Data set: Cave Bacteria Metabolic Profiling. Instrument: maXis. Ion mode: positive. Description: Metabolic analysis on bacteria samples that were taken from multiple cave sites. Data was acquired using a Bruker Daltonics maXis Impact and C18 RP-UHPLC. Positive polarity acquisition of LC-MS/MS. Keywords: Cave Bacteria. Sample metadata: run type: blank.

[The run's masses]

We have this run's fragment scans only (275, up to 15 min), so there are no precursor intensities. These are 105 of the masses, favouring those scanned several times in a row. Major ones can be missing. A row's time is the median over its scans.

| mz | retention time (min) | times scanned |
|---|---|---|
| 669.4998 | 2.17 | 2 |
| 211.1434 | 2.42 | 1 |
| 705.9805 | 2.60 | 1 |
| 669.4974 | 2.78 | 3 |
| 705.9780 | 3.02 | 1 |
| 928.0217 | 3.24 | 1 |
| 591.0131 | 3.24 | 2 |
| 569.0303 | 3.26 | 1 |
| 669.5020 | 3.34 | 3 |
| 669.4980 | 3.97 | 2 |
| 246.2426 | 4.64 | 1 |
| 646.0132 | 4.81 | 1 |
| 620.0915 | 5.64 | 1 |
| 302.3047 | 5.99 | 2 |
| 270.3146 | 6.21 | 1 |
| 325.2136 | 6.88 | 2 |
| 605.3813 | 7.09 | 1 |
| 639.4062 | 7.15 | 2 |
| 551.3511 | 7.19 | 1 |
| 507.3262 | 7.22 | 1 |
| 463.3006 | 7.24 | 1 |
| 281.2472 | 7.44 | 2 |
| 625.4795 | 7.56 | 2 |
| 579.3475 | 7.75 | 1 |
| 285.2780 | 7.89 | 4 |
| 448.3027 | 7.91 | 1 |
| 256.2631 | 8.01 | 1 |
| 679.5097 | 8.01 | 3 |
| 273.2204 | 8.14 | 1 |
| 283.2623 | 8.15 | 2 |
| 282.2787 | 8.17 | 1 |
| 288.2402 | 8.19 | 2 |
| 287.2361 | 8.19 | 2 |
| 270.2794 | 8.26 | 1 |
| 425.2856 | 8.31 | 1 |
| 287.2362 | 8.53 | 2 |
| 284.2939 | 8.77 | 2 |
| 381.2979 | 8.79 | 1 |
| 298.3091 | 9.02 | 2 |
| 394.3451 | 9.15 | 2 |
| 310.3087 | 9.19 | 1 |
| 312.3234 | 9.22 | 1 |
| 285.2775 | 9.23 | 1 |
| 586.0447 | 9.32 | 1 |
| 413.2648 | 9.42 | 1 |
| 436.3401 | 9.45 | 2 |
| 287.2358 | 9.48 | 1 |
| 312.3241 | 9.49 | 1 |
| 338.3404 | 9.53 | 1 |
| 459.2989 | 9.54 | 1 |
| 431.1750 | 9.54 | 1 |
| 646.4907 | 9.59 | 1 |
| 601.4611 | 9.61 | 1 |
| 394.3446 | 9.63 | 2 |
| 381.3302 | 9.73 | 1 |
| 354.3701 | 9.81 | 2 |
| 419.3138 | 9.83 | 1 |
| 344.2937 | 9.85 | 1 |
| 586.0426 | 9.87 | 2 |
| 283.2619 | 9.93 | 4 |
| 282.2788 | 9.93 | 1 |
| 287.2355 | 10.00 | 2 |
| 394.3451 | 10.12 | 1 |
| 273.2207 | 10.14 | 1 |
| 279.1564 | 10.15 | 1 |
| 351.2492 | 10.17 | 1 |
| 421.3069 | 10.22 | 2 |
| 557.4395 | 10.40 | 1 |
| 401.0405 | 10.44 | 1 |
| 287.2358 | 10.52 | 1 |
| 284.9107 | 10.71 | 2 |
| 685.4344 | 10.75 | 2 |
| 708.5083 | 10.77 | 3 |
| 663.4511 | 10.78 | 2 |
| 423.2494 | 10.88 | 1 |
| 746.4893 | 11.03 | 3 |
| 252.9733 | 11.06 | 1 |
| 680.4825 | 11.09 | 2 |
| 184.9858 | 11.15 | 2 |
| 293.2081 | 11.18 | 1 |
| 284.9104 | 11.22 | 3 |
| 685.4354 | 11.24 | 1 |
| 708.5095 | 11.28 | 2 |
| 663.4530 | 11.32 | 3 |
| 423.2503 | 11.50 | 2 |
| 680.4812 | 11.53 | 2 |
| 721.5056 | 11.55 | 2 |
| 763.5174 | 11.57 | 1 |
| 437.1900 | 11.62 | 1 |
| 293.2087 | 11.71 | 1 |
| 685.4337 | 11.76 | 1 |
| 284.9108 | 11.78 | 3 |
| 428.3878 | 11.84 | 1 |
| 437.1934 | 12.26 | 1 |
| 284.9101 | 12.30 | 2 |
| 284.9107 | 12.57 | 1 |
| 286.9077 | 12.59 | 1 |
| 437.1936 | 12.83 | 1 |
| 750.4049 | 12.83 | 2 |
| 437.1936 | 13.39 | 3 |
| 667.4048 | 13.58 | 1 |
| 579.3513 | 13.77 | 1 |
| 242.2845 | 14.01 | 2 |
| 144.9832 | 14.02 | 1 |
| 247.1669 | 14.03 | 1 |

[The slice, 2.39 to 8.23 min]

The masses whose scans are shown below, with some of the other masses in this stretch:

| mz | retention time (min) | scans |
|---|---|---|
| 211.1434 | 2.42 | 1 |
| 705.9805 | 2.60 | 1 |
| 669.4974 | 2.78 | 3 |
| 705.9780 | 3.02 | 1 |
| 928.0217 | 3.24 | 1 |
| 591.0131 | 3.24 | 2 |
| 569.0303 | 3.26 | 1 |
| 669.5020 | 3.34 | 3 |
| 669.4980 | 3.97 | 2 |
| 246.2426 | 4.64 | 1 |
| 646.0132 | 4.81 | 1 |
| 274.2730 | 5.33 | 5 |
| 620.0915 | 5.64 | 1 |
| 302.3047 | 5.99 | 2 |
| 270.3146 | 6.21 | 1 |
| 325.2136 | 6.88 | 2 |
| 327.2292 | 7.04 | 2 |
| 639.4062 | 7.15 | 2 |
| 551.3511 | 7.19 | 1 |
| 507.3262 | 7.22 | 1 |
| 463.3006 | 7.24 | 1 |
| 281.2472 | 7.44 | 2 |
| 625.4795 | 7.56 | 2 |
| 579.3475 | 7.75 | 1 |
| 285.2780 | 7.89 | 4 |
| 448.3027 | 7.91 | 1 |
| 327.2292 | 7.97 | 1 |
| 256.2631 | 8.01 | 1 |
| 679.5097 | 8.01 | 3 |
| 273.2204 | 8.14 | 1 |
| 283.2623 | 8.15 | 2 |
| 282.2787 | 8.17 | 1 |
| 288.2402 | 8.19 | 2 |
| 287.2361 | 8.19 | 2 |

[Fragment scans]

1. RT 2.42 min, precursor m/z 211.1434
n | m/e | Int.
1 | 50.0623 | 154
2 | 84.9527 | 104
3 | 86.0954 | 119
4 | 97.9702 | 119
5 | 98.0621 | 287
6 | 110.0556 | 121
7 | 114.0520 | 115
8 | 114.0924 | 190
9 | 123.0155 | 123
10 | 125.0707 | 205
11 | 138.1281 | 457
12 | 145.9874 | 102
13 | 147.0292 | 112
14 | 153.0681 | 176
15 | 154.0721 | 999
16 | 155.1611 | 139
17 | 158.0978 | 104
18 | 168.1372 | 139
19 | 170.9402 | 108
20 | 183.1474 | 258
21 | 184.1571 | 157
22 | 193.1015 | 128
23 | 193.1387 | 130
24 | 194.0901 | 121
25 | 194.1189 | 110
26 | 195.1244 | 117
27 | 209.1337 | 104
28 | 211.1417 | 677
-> [M+H]+ of C11H18N2O2; a weak lead is Cyclo(proline-leucine), CC(C)CC1NC(=O)C2CCCN2C1=O or something close to it. Confidence 0.57.
Fragment ions:
  86.0954 C5H12N+
  114.0924 C6H12NO+ (loss of C5H7NO)
  125.0707 C6H9N2O+ (loss of C5H10O)
  138.1281 C9H16N+ (loss of C2H3NO2)
  158.0978 C11H12N+ (loss of 2 H2O + NH3)
  168.1372 C10H18NO+ (loss of HNCO)
  183.1474 C10H19N2O+ (loss of CO)
  194.1189 C11H16NO2+ (loss of NH3)

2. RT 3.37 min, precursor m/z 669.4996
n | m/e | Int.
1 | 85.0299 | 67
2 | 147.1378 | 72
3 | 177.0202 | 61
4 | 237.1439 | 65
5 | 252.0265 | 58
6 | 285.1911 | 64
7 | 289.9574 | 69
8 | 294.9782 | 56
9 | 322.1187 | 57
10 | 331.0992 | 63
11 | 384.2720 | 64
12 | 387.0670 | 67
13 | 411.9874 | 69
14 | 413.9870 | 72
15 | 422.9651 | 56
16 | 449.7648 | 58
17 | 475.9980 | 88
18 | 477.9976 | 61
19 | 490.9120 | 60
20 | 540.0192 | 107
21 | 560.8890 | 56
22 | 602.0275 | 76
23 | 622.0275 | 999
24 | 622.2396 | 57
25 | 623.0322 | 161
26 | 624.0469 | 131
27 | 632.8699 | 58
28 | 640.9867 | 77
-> By mass alone: 147.1378 C8H19O2+, 85.0299 C4H5O2+. Formula: undetermined. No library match.

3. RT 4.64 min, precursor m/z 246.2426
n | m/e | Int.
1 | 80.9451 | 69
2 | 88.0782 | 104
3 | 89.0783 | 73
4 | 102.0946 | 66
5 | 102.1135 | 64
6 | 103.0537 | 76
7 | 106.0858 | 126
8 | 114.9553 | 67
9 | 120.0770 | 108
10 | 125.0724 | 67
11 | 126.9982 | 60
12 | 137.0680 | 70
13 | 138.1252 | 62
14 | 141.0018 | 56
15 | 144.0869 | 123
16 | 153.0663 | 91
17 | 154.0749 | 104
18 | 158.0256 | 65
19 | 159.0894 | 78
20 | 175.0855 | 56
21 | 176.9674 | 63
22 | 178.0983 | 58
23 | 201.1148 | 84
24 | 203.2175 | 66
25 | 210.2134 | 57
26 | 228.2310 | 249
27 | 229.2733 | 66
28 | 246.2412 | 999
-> Best ion formula, uncertain: C14H32NO2+.

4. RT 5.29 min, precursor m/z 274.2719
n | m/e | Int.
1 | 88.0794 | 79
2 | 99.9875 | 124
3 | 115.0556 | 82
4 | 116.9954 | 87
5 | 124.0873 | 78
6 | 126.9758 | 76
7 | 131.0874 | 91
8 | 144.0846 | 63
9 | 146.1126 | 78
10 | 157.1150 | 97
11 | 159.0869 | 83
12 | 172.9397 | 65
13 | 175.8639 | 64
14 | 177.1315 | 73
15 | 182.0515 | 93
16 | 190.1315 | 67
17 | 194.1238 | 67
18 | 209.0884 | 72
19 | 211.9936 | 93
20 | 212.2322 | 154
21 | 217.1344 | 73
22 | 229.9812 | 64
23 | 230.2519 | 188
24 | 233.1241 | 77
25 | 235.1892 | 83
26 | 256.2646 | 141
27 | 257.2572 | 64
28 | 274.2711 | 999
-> Best ion formula, uncertain: C16H36NO2+. A better scan would help confirm this.

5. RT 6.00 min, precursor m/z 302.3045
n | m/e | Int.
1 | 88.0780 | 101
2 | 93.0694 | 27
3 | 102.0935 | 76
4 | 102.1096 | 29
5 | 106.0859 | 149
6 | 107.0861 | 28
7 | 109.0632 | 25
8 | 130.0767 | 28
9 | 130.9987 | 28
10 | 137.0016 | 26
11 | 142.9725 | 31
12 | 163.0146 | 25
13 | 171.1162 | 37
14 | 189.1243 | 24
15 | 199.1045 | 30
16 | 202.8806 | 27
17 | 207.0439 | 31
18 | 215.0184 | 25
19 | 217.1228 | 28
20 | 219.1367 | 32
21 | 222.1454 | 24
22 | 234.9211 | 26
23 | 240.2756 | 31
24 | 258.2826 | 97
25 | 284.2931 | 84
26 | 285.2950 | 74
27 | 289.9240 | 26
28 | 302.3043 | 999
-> Best ion formula, uncertain: C18H40NO2+.

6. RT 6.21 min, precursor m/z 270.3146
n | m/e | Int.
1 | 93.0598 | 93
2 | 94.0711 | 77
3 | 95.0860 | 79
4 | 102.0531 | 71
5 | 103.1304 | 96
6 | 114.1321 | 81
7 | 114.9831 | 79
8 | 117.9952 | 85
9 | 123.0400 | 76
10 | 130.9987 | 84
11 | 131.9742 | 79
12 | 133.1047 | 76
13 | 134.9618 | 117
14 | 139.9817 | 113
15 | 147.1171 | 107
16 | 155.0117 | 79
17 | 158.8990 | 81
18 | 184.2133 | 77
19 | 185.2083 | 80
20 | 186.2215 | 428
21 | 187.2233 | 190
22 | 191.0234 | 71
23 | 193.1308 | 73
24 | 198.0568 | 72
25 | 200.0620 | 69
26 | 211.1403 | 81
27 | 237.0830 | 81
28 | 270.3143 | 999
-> Best ion formula, uncertain: C18H40N+.

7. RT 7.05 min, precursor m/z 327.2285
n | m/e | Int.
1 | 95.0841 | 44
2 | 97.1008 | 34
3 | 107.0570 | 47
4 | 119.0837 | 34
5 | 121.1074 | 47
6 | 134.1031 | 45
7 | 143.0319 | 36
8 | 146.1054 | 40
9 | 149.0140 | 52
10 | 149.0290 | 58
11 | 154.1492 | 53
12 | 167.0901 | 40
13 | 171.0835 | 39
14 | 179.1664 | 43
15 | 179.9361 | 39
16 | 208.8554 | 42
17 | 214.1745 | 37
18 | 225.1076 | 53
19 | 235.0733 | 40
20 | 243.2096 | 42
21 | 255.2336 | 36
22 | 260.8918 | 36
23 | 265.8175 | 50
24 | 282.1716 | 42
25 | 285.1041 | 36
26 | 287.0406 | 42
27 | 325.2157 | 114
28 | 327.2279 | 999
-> Best ion formula, uncertain: C22H31O2+. A better scan would help confirm this.

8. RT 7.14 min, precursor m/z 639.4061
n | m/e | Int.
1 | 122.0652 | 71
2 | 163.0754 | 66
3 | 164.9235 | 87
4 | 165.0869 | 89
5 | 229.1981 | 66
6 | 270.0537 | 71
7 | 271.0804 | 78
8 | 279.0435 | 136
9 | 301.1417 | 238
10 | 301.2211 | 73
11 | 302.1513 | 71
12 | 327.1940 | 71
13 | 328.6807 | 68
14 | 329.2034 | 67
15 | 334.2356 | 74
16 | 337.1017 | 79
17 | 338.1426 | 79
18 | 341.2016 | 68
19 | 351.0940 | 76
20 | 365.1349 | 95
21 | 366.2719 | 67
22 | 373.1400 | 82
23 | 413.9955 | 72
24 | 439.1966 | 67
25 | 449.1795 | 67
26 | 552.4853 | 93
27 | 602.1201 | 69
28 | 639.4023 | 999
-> Best ion formula, uncertain: C33H60NaO10+. This ion alone may not settle the call.

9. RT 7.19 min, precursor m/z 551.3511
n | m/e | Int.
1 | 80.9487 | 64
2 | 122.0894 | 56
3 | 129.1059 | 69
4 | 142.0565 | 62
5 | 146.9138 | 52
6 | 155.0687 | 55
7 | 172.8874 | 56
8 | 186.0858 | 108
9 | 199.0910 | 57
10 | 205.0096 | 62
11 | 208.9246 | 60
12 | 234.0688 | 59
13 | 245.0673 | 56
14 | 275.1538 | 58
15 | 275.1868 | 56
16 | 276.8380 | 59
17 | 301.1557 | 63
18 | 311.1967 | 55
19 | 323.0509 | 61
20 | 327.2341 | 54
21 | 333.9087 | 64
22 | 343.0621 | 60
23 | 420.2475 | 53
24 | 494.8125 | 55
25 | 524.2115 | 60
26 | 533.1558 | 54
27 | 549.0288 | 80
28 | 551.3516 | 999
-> Best ion formula, uncertain: C29H52NaO8+. This ion alone may not settle the call.

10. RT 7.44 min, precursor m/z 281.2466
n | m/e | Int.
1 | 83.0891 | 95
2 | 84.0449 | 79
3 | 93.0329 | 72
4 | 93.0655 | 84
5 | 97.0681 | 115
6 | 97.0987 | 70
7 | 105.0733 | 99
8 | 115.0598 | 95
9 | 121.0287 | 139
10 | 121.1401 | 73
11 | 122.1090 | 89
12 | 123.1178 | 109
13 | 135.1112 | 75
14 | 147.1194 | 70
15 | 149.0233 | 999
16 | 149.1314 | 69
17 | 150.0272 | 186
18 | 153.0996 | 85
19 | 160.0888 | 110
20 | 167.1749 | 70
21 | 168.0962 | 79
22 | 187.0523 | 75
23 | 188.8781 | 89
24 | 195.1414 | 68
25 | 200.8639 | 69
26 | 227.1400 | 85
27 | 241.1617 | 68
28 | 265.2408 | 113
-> Best ion formula, uncertain: C18H33O2+. A better scan would help confirm this. Some main peaks are unassigned, so the spectrum may be mixed.

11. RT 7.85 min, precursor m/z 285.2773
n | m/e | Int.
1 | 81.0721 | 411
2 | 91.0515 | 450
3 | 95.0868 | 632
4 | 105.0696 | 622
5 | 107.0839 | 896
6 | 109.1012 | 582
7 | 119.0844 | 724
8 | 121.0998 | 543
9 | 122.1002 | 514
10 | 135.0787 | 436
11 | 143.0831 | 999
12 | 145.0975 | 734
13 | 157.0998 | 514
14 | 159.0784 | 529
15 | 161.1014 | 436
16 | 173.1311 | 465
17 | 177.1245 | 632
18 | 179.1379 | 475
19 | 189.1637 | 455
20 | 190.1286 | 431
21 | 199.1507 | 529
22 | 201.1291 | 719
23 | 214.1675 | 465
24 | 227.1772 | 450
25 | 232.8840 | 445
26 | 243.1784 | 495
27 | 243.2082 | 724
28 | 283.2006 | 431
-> Best ion formula, uncertain: C18H37O2+. A better scan would help confirm this.

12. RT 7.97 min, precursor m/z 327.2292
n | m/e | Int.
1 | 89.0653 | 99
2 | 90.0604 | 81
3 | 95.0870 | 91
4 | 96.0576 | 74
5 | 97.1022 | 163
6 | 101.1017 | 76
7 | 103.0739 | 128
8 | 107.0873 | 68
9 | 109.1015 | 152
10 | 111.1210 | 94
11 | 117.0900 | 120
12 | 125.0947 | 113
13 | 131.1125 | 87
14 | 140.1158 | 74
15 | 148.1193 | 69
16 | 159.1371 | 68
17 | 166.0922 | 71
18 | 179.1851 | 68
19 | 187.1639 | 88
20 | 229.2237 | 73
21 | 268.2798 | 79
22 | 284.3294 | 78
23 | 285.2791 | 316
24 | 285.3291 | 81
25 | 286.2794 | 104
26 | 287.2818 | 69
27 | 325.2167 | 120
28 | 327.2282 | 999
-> By mass alone: 107.0873 C8H11+, 97.1022 C7H13+, 95.0870 C7H11+. Formula: undetermined. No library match.

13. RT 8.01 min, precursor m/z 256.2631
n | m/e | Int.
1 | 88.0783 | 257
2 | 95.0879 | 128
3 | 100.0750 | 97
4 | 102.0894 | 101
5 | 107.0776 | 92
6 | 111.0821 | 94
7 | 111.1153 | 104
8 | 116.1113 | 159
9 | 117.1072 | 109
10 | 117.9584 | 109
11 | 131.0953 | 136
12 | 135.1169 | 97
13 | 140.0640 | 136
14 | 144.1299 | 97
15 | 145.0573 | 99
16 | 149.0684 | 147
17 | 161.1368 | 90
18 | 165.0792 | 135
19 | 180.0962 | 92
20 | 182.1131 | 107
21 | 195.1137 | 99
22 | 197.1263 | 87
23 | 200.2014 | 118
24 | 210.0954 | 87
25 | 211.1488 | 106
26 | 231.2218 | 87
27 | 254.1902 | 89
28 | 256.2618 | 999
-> Best ion formula, uncertain: C16H34NO+. A better scan would help confirm this. Some main peaks are unassigned, so the spectrum may be mixed.

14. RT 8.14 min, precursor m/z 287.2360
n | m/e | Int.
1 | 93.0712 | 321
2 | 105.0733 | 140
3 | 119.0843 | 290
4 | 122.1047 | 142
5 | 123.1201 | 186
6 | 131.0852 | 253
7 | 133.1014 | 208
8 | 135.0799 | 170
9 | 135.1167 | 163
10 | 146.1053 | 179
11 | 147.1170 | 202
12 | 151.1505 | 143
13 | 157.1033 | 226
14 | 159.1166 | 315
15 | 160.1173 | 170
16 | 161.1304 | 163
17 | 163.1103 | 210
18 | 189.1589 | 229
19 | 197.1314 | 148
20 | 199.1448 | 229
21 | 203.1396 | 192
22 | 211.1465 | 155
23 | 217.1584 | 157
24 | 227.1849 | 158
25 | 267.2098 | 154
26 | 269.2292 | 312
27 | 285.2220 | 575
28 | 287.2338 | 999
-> Composition C20H31O+; not identified further.

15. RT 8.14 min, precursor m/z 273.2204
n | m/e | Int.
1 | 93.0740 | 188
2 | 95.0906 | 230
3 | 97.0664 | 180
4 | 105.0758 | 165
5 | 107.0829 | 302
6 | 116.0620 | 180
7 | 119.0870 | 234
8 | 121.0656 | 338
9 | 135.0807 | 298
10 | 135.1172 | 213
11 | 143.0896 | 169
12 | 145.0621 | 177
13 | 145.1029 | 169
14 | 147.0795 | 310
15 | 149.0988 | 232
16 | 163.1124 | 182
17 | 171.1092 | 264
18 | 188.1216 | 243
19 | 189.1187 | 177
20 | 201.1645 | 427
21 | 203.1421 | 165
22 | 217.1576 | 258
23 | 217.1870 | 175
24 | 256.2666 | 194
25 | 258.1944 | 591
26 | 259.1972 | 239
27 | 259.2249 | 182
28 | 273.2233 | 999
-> Best ion formula, uncertain: C19H29O+.

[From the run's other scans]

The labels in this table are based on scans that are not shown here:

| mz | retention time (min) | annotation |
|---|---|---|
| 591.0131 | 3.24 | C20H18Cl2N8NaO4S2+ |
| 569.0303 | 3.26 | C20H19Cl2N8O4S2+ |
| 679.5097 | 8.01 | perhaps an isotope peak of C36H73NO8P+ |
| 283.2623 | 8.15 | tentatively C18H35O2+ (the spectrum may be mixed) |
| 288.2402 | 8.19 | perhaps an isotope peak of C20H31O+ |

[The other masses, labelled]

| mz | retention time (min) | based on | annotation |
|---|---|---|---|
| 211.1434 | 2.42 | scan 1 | tentatively Cyclo(proline-leucine) or an isomer, C11H18N2O2 [M+H]+ |
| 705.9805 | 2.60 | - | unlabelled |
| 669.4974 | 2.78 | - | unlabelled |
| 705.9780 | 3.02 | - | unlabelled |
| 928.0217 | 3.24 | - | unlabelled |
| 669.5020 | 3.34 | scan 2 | unlabelled |
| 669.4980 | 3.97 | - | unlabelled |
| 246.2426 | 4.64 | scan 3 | tentatively C14H32NO2+ |
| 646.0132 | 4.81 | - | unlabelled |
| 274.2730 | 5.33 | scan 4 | tentatively C16H36NO2+ |
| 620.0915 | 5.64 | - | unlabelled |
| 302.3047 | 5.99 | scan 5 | tentatively C18H40NO2+ |
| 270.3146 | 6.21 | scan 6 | tentatively C18H40N+ |
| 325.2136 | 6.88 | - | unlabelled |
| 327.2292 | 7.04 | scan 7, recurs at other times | tentatively C22H31O2+ (perhaps background, or a peak's tail) |
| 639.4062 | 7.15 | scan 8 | tentatively C33H60NaO10+ |
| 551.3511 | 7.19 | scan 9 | tentatively C29H52NaO8+ |
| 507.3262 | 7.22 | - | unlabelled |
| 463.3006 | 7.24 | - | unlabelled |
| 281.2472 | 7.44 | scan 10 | tentatively C18H33O2+ (the spectrum may be mixed) |
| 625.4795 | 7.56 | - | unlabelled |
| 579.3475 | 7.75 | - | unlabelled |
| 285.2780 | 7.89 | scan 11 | tentatively C18H37O2+ |
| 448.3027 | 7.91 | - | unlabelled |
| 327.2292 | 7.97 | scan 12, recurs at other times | unlabelled (perhaps background, or a peak's tail) |
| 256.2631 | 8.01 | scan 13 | tentatively C16H34NO+ (the spectrum may be mixed) |
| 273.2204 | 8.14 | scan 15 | tentatively C19H29O+ |
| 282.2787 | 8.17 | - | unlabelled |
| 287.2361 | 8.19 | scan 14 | probably C20H31O+ |